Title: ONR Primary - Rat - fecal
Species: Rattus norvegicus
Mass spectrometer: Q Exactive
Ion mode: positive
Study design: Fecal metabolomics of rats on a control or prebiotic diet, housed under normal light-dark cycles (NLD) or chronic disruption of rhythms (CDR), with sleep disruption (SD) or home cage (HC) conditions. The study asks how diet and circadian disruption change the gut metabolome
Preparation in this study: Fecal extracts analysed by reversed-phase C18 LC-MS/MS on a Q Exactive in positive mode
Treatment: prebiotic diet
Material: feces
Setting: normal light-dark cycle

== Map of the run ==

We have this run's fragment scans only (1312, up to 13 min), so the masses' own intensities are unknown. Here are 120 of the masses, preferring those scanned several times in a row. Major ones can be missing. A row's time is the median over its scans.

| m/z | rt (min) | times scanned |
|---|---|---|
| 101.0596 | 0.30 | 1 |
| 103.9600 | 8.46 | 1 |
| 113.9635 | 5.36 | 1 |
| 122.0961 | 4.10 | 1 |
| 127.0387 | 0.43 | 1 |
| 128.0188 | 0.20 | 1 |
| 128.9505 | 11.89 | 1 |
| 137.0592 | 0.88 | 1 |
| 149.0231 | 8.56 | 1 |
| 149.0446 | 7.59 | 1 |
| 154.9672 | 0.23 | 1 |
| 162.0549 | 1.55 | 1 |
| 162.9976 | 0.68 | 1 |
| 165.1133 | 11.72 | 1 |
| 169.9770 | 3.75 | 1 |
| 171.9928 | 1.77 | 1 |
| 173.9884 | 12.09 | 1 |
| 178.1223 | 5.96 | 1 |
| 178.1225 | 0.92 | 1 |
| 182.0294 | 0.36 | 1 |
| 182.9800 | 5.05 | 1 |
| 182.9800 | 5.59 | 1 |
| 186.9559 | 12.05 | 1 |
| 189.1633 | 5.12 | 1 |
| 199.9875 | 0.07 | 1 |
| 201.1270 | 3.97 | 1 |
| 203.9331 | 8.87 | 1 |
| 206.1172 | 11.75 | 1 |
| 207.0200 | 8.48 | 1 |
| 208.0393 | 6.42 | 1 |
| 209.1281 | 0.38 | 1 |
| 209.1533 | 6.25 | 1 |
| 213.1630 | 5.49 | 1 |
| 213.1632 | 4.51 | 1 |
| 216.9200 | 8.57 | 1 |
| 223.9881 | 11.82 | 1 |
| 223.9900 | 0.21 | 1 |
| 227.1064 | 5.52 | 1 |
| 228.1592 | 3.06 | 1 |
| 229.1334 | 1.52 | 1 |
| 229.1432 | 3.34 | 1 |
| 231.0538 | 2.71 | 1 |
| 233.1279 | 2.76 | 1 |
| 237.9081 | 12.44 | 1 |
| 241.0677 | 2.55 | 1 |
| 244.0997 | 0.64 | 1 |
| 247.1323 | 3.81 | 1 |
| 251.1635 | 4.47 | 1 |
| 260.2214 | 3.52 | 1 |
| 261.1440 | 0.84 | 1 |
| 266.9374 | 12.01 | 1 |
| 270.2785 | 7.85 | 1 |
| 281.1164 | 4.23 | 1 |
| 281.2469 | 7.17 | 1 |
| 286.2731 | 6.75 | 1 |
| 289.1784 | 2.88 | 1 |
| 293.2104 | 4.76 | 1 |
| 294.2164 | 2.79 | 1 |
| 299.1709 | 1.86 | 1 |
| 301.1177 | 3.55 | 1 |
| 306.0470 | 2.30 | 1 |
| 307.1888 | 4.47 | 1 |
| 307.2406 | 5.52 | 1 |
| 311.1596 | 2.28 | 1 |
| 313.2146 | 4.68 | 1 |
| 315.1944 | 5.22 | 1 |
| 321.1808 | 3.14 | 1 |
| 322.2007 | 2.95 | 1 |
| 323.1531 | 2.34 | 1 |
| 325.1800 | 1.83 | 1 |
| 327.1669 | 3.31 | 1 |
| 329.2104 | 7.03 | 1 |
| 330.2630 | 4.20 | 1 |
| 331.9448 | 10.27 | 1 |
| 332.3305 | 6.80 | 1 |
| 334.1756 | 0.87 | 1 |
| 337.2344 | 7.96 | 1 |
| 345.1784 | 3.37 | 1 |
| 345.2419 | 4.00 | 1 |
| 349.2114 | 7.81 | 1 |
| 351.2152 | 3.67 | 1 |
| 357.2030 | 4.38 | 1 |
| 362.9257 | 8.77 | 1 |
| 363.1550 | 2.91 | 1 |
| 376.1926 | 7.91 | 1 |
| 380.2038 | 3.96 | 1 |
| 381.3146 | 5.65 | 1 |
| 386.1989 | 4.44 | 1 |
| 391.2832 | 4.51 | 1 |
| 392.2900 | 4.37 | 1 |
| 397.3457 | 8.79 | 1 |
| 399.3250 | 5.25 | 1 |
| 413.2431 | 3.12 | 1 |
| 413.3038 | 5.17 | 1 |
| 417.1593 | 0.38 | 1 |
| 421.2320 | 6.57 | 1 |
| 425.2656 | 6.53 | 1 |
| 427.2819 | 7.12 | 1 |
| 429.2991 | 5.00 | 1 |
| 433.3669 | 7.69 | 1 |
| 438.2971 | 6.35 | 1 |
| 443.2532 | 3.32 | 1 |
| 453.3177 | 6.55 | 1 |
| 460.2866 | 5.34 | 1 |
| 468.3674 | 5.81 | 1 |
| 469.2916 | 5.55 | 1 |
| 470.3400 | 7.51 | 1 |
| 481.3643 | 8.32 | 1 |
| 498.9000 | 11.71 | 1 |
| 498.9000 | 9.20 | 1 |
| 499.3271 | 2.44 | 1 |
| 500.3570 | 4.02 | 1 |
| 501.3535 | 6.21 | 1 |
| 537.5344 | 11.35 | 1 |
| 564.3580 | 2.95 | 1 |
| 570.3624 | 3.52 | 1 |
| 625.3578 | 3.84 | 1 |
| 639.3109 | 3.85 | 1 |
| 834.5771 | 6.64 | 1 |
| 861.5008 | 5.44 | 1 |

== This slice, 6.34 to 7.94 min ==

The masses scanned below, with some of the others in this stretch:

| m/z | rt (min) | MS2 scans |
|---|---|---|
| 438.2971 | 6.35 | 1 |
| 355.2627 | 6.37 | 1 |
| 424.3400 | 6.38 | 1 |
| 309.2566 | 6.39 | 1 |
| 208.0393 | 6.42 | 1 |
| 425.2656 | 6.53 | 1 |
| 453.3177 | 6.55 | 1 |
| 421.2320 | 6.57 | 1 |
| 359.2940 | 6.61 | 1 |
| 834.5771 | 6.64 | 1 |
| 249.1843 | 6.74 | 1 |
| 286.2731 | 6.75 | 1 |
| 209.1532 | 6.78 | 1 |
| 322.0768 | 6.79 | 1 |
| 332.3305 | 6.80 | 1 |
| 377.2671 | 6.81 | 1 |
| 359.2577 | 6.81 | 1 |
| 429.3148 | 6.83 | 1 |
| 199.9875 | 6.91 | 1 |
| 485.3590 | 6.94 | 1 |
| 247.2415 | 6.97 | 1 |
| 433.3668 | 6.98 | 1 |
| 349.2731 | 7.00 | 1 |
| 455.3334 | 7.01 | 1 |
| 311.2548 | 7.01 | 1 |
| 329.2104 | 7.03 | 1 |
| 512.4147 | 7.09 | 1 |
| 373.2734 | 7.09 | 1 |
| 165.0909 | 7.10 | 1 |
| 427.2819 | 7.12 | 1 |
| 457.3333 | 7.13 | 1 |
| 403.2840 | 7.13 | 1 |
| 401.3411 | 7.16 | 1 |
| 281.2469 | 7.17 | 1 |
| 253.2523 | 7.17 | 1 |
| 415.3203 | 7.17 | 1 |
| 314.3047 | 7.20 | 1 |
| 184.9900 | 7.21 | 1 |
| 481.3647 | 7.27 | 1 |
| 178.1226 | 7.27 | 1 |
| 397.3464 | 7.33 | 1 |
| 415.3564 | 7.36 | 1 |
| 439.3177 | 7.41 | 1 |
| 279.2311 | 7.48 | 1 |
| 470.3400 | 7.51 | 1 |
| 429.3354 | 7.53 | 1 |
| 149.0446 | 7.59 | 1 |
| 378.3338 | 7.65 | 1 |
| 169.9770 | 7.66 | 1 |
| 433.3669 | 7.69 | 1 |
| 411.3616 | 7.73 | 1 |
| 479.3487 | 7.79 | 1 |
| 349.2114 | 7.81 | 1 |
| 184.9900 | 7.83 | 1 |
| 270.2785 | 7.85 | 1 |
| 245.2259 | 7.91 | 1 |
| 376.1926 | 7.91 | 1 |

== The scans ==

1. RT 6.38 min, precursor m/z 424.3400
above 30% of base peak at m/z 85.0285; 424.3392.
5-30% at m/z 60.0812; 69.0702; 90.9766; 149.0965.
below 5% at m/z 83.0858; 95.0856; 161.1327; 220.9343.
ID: Composition C25H46NO4+; not identified further.
Peaks: 60.0812 C3H10N+; 69.0702 C5H9+; 83.0858 C6H11+; 85.0285 C4H5O2+; 95.0856 C7H11+; 149.0965 C10H13O+; 424.3392 precursor

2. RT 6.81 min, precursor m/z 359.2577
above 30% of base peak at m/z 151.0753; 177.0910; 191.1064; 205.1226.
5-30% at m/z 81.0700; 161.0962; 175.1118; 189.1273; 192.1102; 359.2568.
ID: Composition C23H35O3+; not identified further.
Peaks: 81.0700 C6H9+; 151.0753 C9H11O2+; 161.0962 C11H13O+; 175.1118 C12H15O+; 177.0910 C11H13O2+; 189.1273 C13H17O+; 191.1064 C12H15O2+; 205.1226 C13H17O2+; 359.2568 precursor

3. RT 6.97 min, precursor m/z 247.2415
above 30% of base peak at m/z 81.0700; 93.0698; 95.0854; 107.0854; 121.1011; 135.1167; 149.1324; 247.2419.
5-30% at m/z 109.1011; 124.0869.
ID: Composition C18H31+; not identified further.
Peaks: 81.0700 C6H9+; 93.0698 C7H9+; 95.0854 C7H11+; 107.0854 C8H11+; 109.1011 C8H13+; 121.1011 C9H13+; 135.1167 C10H15+; 149.1324 C11H17+; 247.2419 precursor

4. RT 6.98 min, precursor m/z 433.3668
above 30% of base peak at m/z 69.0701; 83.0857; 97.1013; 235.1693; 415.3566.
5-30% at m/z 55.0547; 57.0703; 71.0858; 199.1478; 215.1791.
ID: Best ion formula, uncertain: C28H49O3+.
Peaks: 55.0547 C4H7+; 57.0703 C4H9+; 69.0701 C5H9+; 71.0858 C5H11+; 83.0857 C6H11+; 97.1013 C7H13+; 199.1478 C15H19+; 215.1791 C16H23+; 235.1693 C15H23O2+; 415.3566 C28H47O2+

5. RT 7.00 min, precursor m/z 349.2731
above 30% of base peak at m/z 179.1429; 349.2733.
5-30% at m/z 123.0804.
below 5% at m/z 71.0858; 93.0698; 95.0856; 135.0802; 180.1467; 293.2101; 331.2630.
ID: Composition C22H37O3+; not identified further.
Peaks: 123.0804 C8H11O+; 179.1429 C12H19O+; 293.2101 C18H29O3+; 331.2630 C22H35O2+; 349.2733 precursor

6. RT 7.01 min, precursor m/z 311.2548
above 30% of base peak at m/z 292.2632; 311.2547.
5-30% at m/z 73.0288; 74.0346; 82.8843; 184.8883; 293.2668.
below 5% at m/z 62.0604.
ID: By mass alone: 73.0288 C3H5O2+, 62.0604 C2H8NO+.

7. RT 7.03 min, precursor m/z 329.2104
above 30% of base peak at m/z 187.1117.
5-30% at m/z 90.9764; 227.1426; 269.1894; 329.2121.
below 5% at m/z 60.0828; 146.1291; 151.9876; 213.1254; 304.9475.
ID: C21H29O3+; most likely C21H28O3 as [M+H]+. No structure assigned. Class: Prenol lipids.
Peaks: 187.1117 C13H15O+; 227.1426 C16H19O+; 269.1894 C19H25O+; 329.2121 precursor
Candidates for C21H28O3 [M+H]+, with the chance of each: methyl 7-oxodehydroabietate, COC(=O)C1(C)CCCC2(C)c3ccc(C(C)C)cc3C(=O)CC12, p=0.49; COC(=O)C1(C)CCCC2(C)c3cc(O)c(C(C)C)cc3C=CC12, p=0.14; C=C(C)c1cc(O)cc2c1CCC1C(C)(C(=O)OC)CCCC21C, p=0.06; other, p=0.31

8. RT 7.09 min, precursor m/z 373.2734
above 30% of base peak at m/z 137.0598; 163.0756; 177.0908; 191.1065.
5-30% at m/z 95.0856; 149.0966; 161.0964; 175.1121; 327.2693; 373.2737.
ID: Composition C24H37O3+; not identified further.
Peaks: 95.0856 C7H11+; 137.0598 C8H9O2+; 149.0966 C10H13O+; 161.0964 C11H13O+; 163.0756 C10H11O2+; 175.1121 C12H15O+; 177.0908 C11H13O2+; 191.1065 C12H15O2+; 327.2693 C23H35O+; 373.2737 precursor

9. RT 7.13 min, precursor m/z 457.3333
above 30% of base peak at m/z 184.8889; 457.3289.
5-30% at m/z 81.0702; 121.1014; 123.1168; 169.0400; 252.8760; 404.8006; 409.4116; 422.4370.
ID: By mass alone: 123.1168 C9H15+, 121.1014 C9H13+, 81.0702 C6H9+.

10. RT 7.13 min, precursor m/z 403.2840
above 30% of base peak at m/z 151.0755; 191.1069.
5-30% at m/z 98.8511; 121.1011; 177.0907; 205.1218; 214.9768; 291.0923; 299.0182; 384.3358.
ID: Composition C25H39O4+; not identified further.
Peaks: 121.1011 C9H13+; 151.0755 C9H11O2+; 177.0907 C11H13O2+; 191.1069 C12H15O2+; 205.1218 C13H17O2+

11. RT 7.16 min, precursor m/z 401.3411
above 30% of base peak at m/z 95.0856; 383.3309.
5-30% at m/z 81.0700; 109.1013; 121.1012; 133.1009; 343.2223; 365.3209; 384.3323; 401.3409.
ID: Composition C27H45O2+; not identified further. Class: Steroids and steroid derivatives.
Peaks: 81.0700 C6H9+; 95.0856 C7H11+; 109.1013 C8H13+; 121.1012 C9H13+; 133.1009 C10H13+; 365.3209 C27H41+; 383.3309 C27H43O+; 401.3409 precursor

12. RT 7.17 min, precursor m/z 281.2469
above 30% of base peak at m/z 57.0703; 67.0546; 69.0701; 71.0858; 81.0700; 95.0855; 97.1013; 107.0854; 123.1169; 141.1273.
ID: Composition C18H33O2+; not identified further. Class: Fatty Acyls.
Peaks: 57.0703 C4H9+; 67.0546 C5H7+; 69.0701 C5H9+; 71.0858 C5H11+; 81.0700 C6H9+; 95.0855 C7H11+; 97.1013 C7H13+; 107.0854 C8H11+; 123.1169 C9H15+; 141.1273 C9H17O+

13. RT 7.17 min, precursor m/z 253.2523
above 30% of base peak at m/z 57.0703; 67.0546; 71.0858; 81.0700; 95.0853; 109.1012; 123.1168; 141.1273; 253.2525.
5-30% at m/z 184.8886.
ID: Composition C17H33O+; not identified further. Class: Fatty Acyls.
Peaks: 57.0703 C4H9+; 67.0546 C5H7+; 71.0858 C5H11+; 81.0700 C6H9+; 95.0853 C7H11+; 109.1012 C8H13+; 123.1168 C9H15+; 141.1273 C9H17O+; 253.2525 precursor

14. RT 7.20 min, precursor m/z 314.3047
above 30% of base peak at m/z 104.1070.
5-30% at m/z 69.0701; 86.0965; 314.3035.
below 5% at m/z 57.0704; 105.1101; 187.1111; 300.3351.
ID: C19H40NO2+; most likely C19H39NO2 as [M+H]+. No structure assigned.
Peaks: 69.0701 C5H9+; 86.0965 C5H12N+; 104.1070 C5H14NO+; 314.3035 precursor
Candidates for C19H39NO2 [M+H]+, with the chance of each: N-[(2R)-1-hydroxy-3-methylbutan-2-yl]tetradecanamide, CCCCCCCCCCCCCC(=O)NC(CO)C(C)C, p=0.16; other, p=0.84

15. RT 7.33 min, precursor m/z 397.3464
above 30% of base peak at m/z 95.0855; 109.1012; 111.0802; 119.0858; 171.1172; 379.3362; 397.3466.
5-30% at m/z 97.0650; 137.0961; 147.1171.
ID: Composition C28H45O+; not identified further. Class: Steroids and steroid derivatives.
Peaks: 95.0855 C7H11+; 97.0650 C6H9O+; 109.1012 C8H13+; 111.0802 C7H11O+; 119.0858 C9H11+; 137.0961 C9H13O+; 147.1171 C11H15+; 171.1172 C13H15+; 379.3362 C28H43+; 397.3466 precursor

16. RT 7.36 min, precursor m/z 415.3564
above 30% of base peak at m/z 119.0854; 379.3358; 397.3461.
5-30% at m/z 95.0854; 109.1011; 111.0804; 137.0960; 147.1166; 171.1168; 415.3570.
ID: Composition C28H47O2+; not identified further.
Peaks: 95.0854 C7H11+; 109.1011 C8H13+; 111.0804 C7H11O+; 119.0854 C9H11+; 137.0960 C9H13O+; 147.1166 C11H15+; 171.1168 C13H15+; 379.3358 C28H43+; 397.3461 C28H45O+; 415.3570 precursor

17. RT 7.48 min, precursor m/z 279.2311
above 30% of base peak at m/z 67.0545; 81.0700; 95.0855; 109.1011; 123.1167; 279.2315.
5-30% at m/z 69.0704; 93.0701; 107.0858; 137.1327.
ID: Composition C18H31O2+; not identified further. Class: Fatty Acyls.
Peaks: 67.0545 C5H7+; 69.0704 C5H9+; 81.0700 C6H9+; 93.0701 C7H9+; 95.0855 C7H11+; 107.0858 C8H11+; 109.1011 C8H13+; 123.1167 C9H15+; 137.1327 C10H17+; 279.2315 precursor

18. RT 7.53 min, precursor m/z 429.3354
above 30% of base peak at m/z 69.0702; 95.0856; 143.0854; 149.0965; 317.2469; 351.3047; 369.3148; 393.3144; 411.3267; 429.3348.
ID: Composition C28H45O3+; not identified further.
Peaks: 69.0702 C5H9+; 95.0856 C7H11+; 143.0854 C11H11+; 149.0965 C10H13O+; 317.2469 C21H33O2+; 351.3047 C26H39+; 369.3148 C26H41O+; 393.3144 C28H41O+; 411.3267 C28H43O2+; 429.3348 precursor

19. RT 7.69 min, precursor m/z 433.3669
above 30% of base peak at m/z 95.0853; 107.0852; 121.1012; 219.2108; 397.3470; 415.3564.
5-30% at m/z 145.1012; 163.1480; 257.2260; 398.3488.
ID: Composition C28H49O3+; not identified further.
Peaks: 95.0853 C7H11+; 107.0852 C8H11+; 121.1012 C9H13+; 145.1012 C11H13+; 163.1480 C12H19+; 219.2108 C16H27+; 257.2260 C19H29+; 397.3470 C28H45O+; 415.3564 C28H47O2+

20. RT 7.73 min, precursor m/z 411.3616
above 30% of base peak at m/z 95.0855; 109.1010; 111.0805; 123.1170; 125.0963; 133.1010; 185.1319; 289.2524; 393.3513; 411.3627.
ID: Composition C29H47O+; not identified further.
Peaks: 95.0855 C7H11+; 109.1010 C8H13+; 111.0805 C7H11O+; 123.1170 C9H15+; 125.0963 C8H13O+; 133.1010 C10H13+; 185.1319 C14H17+; 289.2524 C20H33O+; 393.3513 C29H45+; 411.3627 precursor

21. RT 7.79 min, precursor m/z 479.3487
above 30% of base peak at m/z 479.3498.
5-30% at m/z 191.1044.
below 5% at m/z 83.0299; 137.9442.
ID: Best ion formula, uncertain: C30H48NaO3+.
Peaks: 191.1044 C10H16NaO2+; 479.3498 precursor

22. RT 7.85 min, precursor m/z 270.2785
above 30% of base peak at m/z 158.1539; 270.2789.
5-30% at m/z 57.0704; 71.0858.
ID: C17H36NO+; most likely C17H35NO as [M+H]+. No structure assigned.
Peaks: 57.0704 C4H9+; 71.0858 C5H11+; 158.1539 C9H20NO+; 270.2789 precursor
Candidates for C17H35NO [M+H]+, with the chance of each: N,N-bis(2-ethylhexyl)formamide, CCCCC(CC)CN(C=O)CC(CC)CCCC, p=0.28; N,N-dioctylformamide, CCCCCCCCN(C=O)CCCCCCCC, p=0.06; N-octylnonanamide, CCCCCCCCNC(=O)CCCCCCCC, p=0.04; other, p=0.62

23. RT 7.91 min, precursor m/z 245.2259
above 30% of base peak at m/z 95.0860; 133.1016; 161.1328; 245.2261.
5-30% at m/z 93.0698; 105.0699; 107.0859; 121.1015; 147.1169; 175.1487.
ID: Composition C18H29+; not identified further. Possibly formed in the source.
Peaks: 93.0698 C7H9+; 95.0860 C7H11+; 105.0699 C8H9+; 107.0859 C8H11+; 121.1015 C9H13+; 133.1016 C10H13+; 147.1169 C11H15+; 161.1328 C12H17+; 175.1487 C13H19+; 245.2261 precursor

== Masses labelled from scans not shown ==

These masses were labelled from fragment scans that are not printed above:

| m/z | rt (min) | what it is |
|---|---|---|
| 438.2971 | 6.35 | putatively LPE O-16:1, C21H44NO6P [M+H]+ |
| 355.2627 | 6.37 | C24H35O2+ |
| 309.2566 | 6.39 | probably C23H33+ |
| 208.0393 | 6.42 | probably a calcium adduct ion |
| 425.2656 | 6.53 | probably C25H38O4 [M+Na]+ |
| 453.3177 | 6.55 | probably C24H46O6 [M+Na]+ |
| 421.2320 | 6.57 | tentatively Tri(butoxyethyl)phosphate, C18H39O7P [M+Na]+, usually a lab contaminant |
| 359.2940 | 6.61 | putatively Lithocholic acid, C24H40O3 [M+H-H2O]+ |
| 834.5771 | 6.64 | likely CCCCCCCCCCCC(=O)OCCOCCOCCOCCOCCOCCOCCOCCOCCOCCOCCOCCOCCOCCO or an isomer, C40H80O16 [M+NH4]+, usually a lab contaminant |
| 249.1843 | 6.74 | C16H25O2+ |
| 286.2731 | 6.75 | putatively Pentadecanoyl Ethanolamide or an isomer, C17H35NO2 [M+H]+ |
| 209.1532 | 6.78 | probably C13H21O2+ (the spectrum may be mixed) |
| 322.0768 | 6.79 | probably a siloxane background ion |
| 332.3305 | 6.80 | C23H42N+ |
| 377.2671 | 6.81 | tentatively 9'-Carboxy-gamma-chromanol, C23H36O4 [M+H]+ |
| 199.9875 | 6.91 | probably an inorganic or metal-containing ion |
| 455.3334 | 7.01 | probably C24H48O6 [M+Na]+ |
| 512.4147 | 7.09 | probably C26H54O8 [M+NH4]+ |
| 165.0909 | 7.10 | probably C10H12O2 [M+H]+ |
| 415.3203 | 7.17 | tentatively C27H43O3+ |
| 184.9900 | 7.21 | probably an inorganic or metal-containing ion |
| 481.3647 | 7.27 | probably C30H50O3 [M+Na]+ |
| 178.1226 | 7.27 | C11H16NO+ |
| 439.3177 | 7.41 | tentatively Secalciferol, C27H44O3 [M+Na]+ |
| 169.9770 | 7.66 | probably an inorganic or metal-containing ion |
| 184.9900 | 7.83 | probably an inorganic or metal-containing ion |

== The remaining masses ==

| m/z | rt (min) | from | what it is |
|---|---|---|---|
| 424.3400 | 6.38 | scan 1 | C25H46NO4+ |
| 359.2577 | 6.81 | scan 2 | C23H35O3+ |
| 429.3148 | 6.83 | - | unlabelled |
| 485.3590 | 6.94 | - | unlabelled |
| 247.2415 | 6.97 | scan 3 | C18H31+ |
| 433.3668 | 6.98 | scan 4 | tentatively C28H49O3+ |
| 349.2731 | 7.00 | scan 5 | C22H37O3+ |
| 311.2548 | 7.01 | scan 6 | unlabelled |
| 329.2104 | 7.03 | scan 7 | probably C21H28O3 [M+H]+ |
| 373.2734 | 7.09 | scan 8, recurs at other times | C24H37O3+ (perhaps background, or a peak's tail) |
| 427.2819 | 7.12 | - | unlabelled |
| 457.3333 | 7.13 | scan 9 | unlabelled |
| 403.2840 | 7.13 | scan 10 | C25H39O4+ |
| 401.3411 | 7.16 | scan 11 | C27H45O2+ |
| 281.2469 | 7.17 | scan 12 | C18H33O2+ |
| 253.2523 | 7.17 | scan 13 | C17H33O+ |
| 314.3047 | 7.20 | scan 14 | probably C19H39NO2 [M+H]+ |
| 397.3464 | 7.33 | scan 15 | C28H45O+ |
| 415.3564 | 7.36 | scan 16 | C28H47O2+ |
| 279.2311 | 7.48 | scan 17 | C18H31O2+ |
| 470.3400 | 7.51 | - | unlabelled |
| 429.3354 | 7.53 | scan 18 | C28H45O3+ |
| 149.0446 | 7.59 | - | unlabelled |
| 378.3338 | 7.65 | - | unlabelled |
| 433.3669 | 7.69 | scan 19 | C28H49O3+ |
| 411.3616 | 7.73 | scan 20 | C29H47O+ |
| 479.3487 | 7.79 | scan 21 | tentatively C30H48NaO3+ |
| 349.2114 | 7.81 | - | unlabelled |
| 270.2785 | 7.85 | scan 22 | probably C17H35NO [M+H]+ |
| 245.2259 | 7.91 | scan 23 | C18H29+ |
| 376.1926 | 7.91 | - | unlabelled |